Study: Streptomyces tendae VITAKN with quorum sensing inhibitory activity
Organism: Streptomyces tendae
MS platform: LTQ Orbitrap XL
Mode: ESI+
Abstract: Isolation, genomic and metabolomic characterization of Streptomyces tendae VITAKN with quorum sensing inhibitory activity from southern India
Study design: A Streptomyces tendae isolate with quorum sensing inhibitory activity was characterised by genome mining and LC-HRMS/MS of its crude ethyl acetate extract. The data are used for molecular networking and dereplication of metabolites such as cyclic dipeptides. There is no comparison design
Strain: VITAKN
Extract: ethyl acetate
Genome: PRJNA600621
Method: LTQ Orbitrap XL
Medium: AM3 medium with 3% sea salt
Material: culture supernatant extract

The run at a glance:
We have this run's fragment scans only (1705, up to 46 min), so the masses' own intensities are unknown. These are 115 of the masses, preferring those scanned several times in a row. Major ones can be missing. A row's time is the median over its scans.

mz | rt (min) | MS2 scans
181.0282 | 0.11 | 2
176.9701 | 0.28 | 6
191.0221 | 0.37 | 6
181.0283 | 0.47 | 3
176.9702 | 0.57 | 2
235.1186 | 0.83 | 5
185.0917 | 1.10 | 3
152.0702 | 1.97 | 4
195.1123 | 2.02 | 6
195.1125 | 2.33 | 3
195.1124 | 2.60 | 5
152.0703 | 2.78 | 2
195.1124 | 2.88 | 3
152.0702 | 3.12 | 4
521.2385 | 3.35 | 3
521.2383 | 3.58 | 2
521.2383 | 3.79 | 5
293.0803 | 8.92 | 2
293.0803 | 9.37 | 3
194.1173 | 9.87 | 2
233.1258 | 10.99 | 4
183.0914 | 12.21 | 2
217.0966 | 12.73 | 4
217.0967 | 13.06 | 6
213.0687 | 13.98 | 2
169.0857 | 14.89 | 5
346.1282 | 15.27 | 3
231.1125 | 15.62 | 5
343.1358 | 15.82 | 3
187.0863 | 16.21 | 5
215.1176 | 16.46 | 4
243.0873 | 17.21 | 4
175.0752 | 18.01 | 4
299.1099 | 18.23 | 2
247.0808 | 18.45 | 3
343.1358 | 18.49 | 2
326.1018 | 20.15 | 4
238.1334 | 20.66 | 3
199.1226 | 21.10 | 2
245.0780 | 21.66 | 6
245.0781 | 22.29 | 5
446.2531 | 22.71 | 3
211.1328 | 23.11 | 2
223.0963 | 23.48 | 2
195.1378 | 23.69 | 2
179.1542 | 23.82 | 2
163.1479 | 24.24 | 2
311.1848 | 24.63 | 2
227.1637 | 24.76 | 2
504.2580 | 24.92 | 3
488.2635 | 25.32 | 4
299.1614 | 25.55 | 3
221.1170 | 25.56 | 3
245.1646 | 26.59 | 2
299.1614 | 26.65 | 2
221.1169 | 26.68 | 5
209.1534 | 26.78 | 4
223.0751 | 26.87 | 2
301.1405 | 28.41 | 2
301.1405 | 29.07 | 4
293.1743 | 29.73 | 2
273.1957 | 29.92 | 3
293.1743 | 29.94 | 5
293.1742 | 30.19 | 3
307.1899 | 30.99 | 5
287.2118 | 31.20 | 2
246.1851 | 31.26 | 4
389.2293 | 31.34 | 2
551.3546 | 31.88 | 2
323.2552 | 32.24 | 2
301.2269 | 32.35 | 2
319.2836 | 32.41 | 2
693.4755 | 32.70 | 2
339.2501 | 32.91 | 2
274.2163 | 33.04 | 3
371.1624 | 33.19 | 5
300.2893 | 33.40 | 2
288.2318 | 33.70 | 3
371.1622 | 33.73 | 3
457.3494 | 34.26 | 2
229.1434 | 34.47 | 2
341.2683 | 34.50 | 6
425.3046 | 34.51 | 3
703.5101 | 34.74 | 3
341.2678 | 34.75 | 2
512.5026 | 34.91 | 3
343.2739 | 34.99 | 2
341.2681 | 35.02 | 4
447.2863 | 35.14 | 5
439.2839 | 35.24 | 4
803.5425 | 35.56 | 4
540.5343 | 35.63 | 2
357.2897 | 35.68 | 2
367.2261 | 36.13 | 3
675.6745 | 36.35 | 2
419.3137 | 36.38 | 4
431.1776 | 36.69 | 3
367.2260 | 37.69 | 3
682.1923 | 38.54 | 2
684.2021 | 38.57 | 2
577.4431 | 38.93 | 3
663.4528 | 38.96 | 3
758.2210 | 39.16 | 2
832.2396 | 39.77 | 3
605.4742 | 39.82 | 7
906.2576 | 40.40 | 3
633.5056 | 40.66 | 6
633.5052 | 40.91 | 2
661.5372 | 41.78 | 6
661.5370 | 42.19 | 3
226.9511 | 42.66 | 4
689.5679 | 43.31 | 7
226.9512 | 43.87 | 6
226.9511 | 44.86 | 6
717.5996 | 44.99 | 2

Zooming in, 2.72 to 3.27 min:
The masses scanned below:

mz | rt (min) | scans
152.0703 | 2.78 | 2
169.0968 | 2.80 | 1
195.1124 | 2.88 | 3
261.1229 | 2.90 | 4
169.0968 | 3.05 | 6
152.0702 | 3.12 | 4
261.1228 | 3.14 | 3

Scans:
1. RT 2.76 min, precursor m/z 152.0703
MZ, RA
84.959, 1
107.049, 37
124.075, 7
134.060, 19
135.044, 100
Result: C8H10NO2+; most likely C8H9NO2 as [M+H]+. No structure assigned.
Peak assignments:
  135.044 C8H7O2+
  134.060 C8H8NO+
  124.075 C7H10NO+
  107.049 C7H7O+
Ranked candidates for C8H9NO2 [M+H]+:
  4-(Aminomethyl)benzoic acid, NCc1ccc(C(=O)O)cc1 (0.22)
  2-(2-aminoethyl)cyclohexa-2,5-diene-1,4-dione, NCCC1=CC(=O)C=CC1=O (0.03)
  other (0.75)

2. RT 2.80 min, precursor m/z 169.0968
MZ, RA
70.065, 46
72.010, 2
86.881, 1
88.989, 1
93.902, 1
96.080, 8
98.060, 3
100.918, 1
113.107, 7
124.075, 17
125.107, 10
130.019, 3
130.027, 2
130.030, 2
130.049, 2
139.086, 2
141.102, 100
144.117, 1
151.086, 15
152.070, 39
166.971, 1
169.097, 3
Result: Tentatively Cyclo(-Ala-Pro), CC1N=C(O)C2CCCN2C1=O (C8H12N2O2, [M+H]+).
Peak assignments:
  169.097 C8H13N2O2+ precursor
  152.070 C8H10NO2+
  151.086 C8H11N2O+
  141.102 C7H13N2O+
  125.107 C7H13N2+
  124.075 C7H10NO+
  113.107 C6H13N2+
  96.080 C6H10N+
  70.065 C4H8N+
Ranked candidates for C8H12N2O2 [M+H]+:
  Cyclo(-Ala-Pro), CC1N=C(O)C2CCCN2C1=O (0.60)
  other (0.40)

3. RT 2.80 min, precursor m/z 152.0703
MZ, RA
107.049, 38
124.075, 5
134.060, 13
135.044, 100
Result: C8H10NO2+; most likely C8H9NO2 as [M+H]+. No structure assigned.
Peak assignments:
  135.044 C8H7O2+
  134.060 C8H8NO+
  124.075 C7H10NO+
  107.049 C7H7O+

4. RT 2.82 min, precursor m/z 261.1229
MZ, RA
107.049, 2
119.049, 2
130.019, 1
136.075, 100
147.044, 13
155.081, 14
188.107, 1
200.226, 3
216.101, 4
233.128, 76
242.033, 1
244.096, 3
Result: C14H17N2O3+; most likely C14H16N2O3 as [M+H]+. No structure assigned.
Peak assignments:
  233.128 C13H17N2O2+
  216.101 C13H14NO2+
  155.081 C7H11N2O2+
  147.044 C9H7O2+
  136.075 C8H10NO+
Ranked candidates for C14H16N2O3 [M+H]+:
  cyclo(tyrosyl-prolyl), O=C1NC(Cc2ccc(O)cc2)C(=O)N2CCCC12 (0.16)
  other (0.84)

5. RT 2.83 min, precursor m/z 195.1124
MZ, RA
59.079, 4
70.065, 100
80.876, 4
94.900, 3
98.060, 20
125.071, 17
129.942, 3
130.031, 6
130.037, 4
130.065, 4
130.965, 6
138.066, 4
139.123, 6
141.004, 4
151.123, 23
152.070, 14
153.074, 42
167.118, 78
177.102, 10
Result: Tentatively O=C1C2CCCN2C(=O)C2CCCN12 or a related isomer (C10H14N2O2, [M+H]+).
Peak assignments:
  177.102 C10H13N2O+
  167.118 C9H15N2O+
  152.070 C8H10NO2+
  151.123 C9H15N2+
  139.123 C8H15N2+
  125.071 C6H9N2O+
  98.060 C5H8NO+
  70.065 C4H8N+

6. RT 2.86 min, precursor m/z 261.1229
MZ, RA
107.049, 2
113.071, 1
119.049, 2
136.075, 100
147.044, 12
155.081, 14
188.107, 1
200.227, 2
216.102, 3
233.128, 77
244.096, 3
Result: C14H17N2O3+; most likely C14H16N2O3 as [M+H]+. No structure assigned.
Peak assignments:
  233.128 C13H17N2O2+
  155.081 C7H11N2O2+
  147.044 C9H7O2+
  136.075 C8H10NO+
Ranked candidates for C14H16N2O3 [M+H]+:
  cyclo(tyrosyl-prolyl), O=C1NC(Cc2ccc(O)cc2)C(=O)N2CCCC12 (0.16)
  other (0.84)

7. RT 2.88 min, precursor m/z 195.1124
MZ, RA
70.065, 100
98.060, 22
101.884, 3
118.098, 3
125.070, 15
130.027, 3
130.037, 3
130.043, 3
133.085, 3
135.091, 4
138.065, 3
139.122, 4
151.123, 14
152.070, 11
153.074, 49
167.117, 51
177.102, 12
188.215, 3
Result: [M+H]+ of C10H14N2O2; probably O=C1C2CCCN2C(=O)C2CCCN12 or a near isomer.
Peak assignments:
  177.102 C10H13N2O+
  167.117 C9H15N2O+
  152.070 C8H10NO2+
  151.123 C9H15N2+
  135.091 C8H11N2+
  125.070 C6H9N2O+
  98.060 C5H8NO+
  70.065 C4H8N+

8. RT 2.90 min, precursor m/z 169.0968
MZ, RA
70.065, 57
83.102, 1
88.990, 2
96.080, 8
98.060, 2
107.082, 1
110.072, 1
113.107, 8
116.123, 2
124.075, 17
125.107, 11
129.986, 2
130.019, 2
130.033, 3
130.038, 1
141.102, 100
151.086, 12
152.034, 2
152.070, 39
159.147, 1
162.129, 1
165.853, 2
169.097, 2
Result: Tentatively Cyclo(-Ala-Pro), CC1N=C(O)C2CCCN2C1=O (C8H12N2O2, [M+H]+).
Peak assignments:
  169.097 C8H13N2O2+ precursor
  152.070 C8H10NO2+
  151.086 C8H11N2O+
  141.102 C7H13N2O+
  125.107 C7H13N2+
  124.075 C7H10NO+
  113.107 C6H13N2+
  96.080 C6H10N+
  70.065 C4H8N+
Ranked candidates for C8H12N2O2 [M+H]+:
  Cyclo(-Ala-Pro), CC1N=C(O)C2CCCN2C1=O (0.60)
  other (0.40)

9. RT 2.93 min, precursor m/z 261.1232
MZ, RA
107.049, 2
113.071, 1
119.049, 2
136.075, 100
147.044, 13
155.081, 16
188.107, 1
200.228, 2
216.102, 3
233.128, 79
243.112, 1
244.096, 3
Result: C14H17N2O3+; most likely C14H16N2O3 as [M+H]+. No structure assigned.
Peak assignments:
  233.128 C13H17N2O2+
  155.081 C7H11N2O2+
  147.044 C9H7O2+
  136.075 C8H10NO+
Ranked candidates for C14H16N2O3 [M+H]+:
  cyclo(tyrosyl-prolyl), O=C1NC(Cc2ccc(O)cc2)C(=O)N2CCCC12 (0.16)
  other (0.84)

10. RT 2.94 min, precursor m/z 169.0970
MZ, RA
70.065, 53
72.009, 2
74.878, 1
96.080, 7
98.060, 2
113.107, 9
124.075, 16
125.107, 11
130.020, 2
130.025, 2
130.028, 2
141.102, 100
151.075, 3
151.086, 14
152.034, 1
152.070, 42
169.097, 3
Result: Tentatively Cyclo(-Ala-Pro), CC1N=C(O)C2CCCN2C1=O (C8H12N2O2, [M+H]+).
Peak assignments:
  169.097 C8H13N2O2+ precursor
  152.070 C8H10NO2+
  151.086 C8H11N2O+
  141.102 C7H13N2O+
  125.107 C7H13N2+
  124.075 C7H10NO+
  113.107 C6H13N2+
  96.080 C6H10N+
  70.065 C4H8N+
Ranked candidates for C8H12N2O2 [M+H]+:
  Cyclo(-Ala-Pro), CC1N=C(O)C2CCCN2C1=O (0.60)
  other (0.40)

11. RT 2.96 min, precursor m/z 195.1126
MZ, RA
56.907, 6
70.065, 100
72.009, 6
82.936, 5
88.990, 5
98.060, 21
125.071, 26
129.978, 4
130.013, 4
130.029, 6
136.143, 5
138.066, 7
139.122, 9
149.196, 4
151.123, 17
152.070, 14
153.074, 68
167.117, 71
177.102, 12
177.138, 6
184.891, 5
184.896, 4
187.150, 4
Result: Tentatively O=C1C2CCCN2C(=O)C2CCCN12 or a related isomer (C10H14N2O2, [M+H]+).
Peak assignments:
  177.102 C10H13N2O+
  167.117 C9H15N2O+
  152.070 C8H10NO2+
  151.123 C9H15N2+
  139.122 C8H15N2+
  125.071 C6H9N2O+
  98.060 C5H8NO+
  70.065 C4H8N+

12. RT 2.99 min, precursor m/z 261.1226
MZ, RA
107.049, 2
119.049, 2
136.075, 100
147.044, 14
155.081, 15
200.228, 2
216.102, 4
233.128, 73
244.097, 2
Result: C14H17N2O3+; most likely C14H16N2O3 as [M+H]+. No structure assigned.
Peak assignments:
  233.128 C13H17N2O2+
  155.081 C7H11N2O2+
  147.044 C9H7O2+
  136.075 C8H10NO+
Ranked candidates for C14H16N2O3 [M+H]+:
  cyclo(tyrosyl-prolyl), O=C1NC(Cc2ccc(O)cc2)C(=O)N2CCCC12 (0.16)
  other (0.84)

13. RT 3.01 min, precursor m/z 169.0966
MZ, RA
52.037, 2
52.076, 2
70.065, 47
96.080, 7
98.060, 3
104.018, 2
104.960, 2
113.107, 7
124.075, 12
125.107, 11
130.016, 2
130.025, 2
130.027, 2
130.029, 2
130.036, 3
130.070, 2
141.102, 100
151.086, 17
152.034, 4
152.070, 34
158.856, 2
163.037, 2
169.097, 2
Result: Tentatively Cyclo(-Ala-Pro), CC1N=C(O)C2CCCN2C1=O (C8H12N2O2, [M+H]+).
Peak assignments:
  169.097 C8H13N2O2+ precursor
  152.070 C8H10NO2+
  151.086 C8H11N2O+
  141.102 C7H13N2O+
  125.107 C7H13N2+
  124.075 C7H10NO+
  113.107 C6H13N2+
  96.080 C6H10N+
  70.065 C4H8N+
Ranked candidates for C8H12N2O2 [M+H]+:
  Cyclo(-Ala-Pro), CC1N=C(O)C2CCCN2C1=O (0.60)
  other (0.40)

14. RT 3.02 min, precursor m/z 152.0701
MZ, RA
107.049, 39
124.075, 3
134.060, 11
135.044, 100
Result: C8H10NO2+; most likely C8H9NO2 as [M+H]+. No structure assigned.
Peak assignments:
  135.044 C8H7O2+
  134.060 C8H8NO+
  107.049 C7H7O+

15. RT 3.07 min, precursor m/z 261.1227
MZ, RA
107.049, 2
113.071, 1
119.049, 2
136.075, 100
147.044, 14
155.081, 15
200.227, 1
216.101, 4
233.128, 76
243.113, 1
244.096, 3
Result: C14H17N2O3+; most likely C14H16N2O3 as [M+H]+. No structure assigned.
Peak assignments:
  233.128 C13H17N2O2+
  216.101 C13H14NO2+
  155.081 C7H11N2O2+
  147.044 C9H7O2+
  136.075 C8H10NO+
Ranked candidates for C14H16N2O3 [M+H]+:
  cyclo(tyrosyl-prolyl), O=C1NC(Cc2ccc(O)cc2)C(=O)N2CCCC12 (0.16)
  other (0.84)

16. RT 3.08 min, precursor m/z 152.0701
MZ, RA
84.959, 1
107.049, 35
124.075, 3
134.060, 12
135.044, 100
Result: C8H10NO2+; most likely C8H9NO2 as [M+H]+. No structure assigned.
Peak assignments:
  135.044 C8H7O2+
  134.060 C8H8NO+
  107.049 C7H7O+

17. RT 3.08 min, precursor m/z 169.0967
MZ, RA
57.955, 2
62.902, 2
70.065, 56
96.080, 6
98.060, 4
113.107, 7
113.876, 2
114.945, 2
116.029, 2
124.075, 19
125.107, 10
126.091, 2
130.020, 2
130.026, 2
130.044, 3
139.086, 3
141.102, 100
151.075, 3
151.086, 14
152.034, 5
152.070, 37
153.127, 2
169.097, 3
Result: Tentatively Cyclo(-Ala-Pro), CC1N=C(O)C2CCCN2C1=O (C8H12N2O2, [M+H]+).
Peak assignments:
  169.097 C8H13N2O2+ precursor
  152.070 C8H10NO2+
  151.086 C8H11N2O+
  141.102 C7H13N2O+
  125.107 C7H13N2+
  124.075 C7H10NO+
  113.107 C6H13N2+
  96.080 C6H10N+
  70.065 C4H8N+
Ranked candidates for C8H12N2O2 [M+H]+:
  Cyclo(-Ala-Pro), CC1N=C(O)C2CCCN2C1=O (0.60)
  other (0.40)

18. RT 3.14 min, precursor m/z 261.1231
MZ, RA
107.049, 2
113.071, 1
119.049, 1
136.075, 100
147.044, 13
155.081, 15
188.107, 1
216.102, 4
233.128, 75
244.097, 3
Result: C14H17N2O3+; most likely C14H16N2O3 as [M+H]+. No structure assigned.
Peak assignments:
  233.128 C13H17N2O2+
  155.081 C7H11N2O2+
  147.044 C9H7O2+
  136.075 C8H10NO+
Ranked candidates for C14H16N2O3 [M+H]+:
  cyclo(tyrosyl-prolyl), O=C1NC(Cc2ccc(O)cc2)C(=O)N2CCCC12 (0.16)
  other (0.84)

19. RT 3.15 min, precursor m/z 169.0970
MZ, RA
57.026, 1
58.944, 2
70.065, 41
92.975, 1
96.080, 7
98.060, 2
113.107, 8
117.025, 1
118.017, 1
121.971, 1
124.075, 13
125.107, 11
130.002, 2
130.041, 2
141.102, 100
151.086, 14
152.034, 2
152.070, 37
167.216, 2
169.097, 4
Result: Tentatively Cyclo(-Ala-Pro), CC1N=C(O)C2CCCN2C1=O (C8H12N2O2, [M+H]+).
Peak assignments:
  169.097 C8H13N2O2+ precursor
  152.070 C8H10NO2+
  151.086 C8H11N2O+
  141.102 C7H13N2O+
  125.107 C7H13N2+
  124.075 C7H10NO+
  113.107 C6H13N2+
  96.080 C6H10N+
  70.065 C4H8N+
Ranked candidates for C8H12N2O2 [M+H]+:
  Cyclo(-Ala-Pro), CC1N=C(O)C2CCCN2C1=O (0.60)
  other (0.40)

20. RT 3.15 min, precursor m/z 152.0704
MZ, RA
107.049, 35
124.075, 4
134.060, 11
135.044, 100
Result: C8H10NO2+; most likely C8H9NO2 as [M+H]+. No structure assigned.
Peak assignments:
  135.044 C8H7O2+
  134.060 C8H8NO+
  124.075 C7H10NO+
  107.049 C7H7O+

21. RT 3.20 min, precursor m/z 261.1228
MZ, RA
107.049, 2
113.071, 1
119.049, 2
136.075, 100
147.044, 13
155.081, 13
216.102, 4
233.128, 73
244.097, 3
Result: C14H17N2O3+; most likely C14H16N2O3 as [M+H]+. No structure assigned.
Peak assignments:
  233.128 C13H17N2O2+
  155.081 C7H11N2O2+
  147.044 C9H7O2+
  136.075 C8H10NO+
Ranked candidates for C14H16N2O3 [M+H]+:
  cyclo(tyrosyl-prolyl), O=C1NC(Cc2ccc(O)cc2)C(=O)N2CCCC12 (0.16)
  other (0.84)

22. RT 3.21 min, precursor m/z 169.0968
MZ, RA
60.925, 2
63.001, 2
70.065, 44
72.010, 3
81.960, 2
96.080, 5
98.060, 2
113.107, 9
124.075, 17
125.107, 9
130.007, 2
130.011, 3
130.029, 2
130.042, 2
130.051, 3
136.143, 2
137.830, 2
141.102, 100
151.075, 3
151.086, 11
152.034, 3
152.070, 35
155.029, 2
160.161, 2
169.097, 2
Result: Tentatively Cyclo(-Ala-Pro), CC1N=C(O)C2CCCN2C1=O (C8H12N2O2, [M+H]+).
Peak assignments:
  169.097 C8H13N2O2+ precursor
  152.070 C8H10NO2+
  151.086 C8H11N2O+
  141.102 C7H13N2O+
  125.107 C7H13N2+
  124.075 C7H10NO+
  113.107 C6H13N2+
  96.080 C6H10N+
  70.065 C4H8N+
Ranked candidates for C8H12N2O2 [M+H]+:
  Cyclo(-Ala-Pro), CC1N=C(O)C2CCCN2C1=O (0.60)
  other (0.40)

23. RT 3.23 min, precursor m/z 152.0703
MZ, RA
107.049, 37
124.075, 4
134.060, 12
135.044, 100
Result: C8H10NO2+; most likely C8H9NO2 as [M+H]+. No structure assigned.
Peak assignments:
  135.044 C8H7O2+
  134.060 C8H8NO+
  124.075 C7H10NO+
  107.049 C7H7O+

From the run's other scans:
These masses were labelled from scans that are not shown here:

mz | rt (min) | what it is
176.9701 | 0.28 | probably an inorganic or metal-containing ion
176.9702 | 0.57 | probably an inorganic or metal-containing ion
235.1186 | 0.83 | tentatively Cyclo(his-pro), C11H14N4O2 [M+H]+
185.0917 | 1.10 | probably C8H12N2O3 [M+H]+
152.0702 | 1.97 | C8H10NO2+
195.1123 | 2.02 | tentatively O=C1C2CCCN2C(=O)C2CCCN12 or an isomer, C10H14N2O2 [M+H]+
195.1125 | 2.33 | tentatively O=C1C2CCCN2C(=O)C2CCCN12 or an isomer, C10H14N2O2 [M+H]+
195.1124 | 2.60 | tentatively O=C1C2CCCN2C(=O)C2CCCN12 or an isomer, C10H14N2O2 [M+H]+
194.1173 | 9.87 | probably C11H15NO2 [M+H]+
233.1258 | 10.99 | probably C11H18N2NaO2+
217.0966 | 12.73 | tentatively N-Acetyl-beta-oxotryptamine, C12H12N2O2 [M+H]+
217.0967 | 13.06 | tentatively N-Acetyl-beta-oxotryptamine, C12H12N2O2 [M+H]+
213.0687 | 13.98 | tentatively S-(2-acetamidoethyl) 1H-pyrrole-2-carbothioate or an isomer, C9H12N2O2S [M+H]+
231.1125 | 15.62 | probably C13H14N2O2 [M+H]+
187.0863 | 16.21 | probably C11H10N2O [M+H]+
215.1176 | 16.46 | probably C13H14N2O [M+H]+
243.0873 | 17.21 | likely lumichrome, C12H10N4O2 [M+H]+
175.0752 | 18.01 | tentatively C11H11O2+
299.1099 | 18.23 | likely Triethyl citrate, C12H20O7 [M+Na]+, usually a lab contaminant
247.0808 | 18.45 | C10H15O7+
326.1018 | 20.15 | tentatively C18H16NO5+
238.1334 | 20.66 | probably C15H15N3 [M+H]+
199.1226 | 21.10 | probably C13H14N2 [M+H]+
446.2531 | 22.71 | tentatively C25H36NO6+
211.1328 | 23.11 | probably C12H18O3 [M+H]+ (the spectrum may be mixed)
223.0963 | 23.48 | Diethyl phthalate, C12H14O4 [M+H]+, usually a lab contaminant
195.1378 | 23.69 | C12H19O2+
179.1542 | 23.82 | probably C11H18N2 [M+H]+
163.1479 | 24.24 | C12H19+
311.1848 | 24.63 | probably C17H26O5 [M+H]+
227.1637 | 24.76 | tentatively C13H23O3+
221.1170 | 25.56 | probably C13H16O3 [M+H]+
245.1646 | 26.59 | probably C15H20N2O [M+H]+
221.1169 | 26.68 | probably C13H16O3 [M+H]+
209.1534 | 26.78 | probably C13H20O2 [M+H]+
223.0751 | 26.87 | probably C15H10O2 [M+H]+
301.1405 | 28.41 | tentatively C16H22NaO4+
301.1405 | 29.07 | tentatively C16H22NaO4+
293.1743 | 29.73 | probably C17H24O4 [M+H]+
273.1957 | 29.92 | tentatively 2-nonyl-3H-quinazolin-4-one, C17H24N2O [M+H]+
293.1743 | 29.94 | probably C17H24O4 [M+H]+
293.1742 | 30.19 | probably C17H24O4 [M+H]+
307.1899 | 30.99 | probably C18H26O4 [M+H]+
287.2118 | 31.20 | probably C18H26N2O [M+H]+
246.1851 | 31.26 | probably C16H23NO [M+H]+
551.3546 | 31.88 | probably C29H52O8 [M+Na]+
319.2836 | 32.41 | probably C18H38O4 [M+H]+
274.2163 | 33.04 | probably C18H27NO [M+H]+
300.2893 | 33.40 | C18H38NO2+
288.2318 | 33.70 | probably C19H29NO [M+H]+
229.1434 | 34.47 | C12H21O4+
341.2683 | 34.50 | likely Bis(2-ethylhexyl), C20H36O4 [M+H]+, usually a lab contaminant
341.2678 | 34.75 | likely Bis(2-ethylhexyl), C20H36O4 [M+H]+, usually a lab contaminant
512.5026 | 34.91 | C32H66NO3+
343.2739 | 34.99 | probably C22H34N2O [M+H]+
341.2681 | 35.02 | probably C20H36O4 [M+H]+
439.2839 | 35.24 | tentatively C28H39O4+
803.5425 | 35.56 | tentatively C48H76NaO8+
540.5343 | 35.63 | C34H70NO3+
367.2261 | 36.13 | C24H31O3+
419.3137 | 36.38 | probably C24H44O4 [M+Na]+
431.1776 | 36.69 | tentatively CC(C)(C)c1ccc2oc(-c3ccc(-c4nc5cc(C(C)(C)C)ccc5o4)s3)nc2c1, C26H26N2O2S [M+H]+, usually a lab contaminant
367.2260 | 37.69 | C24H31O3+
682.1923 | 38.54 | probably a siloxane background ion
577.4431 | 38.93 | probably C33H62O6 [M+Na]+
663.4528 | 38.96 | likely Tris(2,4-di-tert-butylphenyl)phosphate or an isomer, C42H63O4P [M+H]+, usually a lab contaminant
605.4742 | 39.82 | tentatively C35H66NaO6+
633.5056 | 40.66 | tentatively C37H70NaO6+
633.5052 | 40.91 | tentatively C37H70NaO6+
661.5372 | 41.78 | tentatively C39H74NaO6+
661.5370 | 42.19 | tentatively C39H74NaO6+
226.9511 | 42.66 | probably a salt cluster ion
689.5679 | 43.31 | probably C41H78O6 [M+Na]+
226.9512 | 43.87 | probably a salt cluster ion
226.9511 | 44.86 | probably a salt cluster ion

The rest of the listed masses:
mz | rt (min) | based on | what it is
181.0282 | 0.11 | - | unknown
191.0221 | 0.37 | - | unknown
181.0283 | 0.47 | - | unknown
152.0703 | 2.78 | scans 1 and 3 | probably C8H9NO2 [M+H]+
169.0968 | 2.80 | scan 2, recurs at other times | tentatively Cyclo(-Ala-Pro), C8H12N2O2 [M+H]+ (perhaps background, or a peak's tail)
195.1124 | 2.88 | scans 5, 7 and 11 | likely O=C1C2CCCN2C(=O)C2CCCN12 or an isomer, C10H14N2O2 [M+H]+
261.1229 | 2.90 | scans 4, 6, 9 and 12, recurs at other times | probably C14H16N2O3 [M+H]+ (perhaps background, or a peak's tail)
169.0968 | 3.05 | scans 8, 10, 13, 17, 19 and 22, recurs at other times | tentatively Cyclo(-Ala-Pro), C8H12N2O2 [M+H]+ (perhaps background, or a peak's tail)
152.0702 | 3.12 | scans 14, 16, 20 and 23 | probably C8H9NO2 [M+H]+
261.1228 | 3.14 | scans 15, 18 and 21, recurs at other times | probably C14H16N2O3 [M+H]+ (perhaps background, or a peak's tail)
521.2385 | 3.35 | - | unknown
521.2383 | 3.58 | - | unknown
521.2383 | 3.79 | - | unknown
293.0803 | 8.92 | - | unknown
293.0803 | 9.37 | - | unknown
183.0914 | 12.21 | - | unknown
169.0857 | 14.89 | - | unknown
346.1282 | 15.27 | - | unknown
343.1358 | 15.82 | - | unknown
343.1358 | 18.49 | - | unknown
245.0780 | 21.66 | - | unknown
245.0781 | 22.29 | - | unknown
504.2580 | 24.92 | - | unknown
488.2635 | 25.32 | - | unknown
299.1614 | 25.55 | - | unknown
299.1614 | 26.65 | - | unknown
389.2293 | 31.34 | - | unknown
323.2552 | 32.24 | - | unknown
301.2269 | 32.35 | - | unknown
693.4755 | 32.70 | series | probably an ethoxylated polymer, in a series with steps of C2H4O
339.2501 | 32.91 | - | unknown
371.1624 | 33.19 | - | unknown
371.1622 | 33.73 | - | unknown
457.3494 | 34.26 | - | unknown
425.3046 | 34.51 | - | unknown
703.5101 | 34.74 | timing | probably [2M+Na]+ of the molecule that gives 341.2678 (likely Bis(2-ethylhexyl)), usually a lab contaminant
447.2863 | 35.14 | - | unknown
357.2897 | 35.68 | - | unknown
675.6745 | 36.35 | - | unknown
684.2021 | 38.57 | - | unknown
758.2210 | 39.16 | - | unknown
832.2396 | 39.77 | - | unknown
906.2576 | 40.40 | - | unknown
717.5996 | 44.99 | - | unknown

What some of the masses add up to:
- At 34.75 min, 2 masses probably come from one molecule, likely Bis(2-ethylhexyl) (C20H36O4), usually a lab contaminant: 341.2678 [M+H]+ and 703.5101 [2M+Na]+.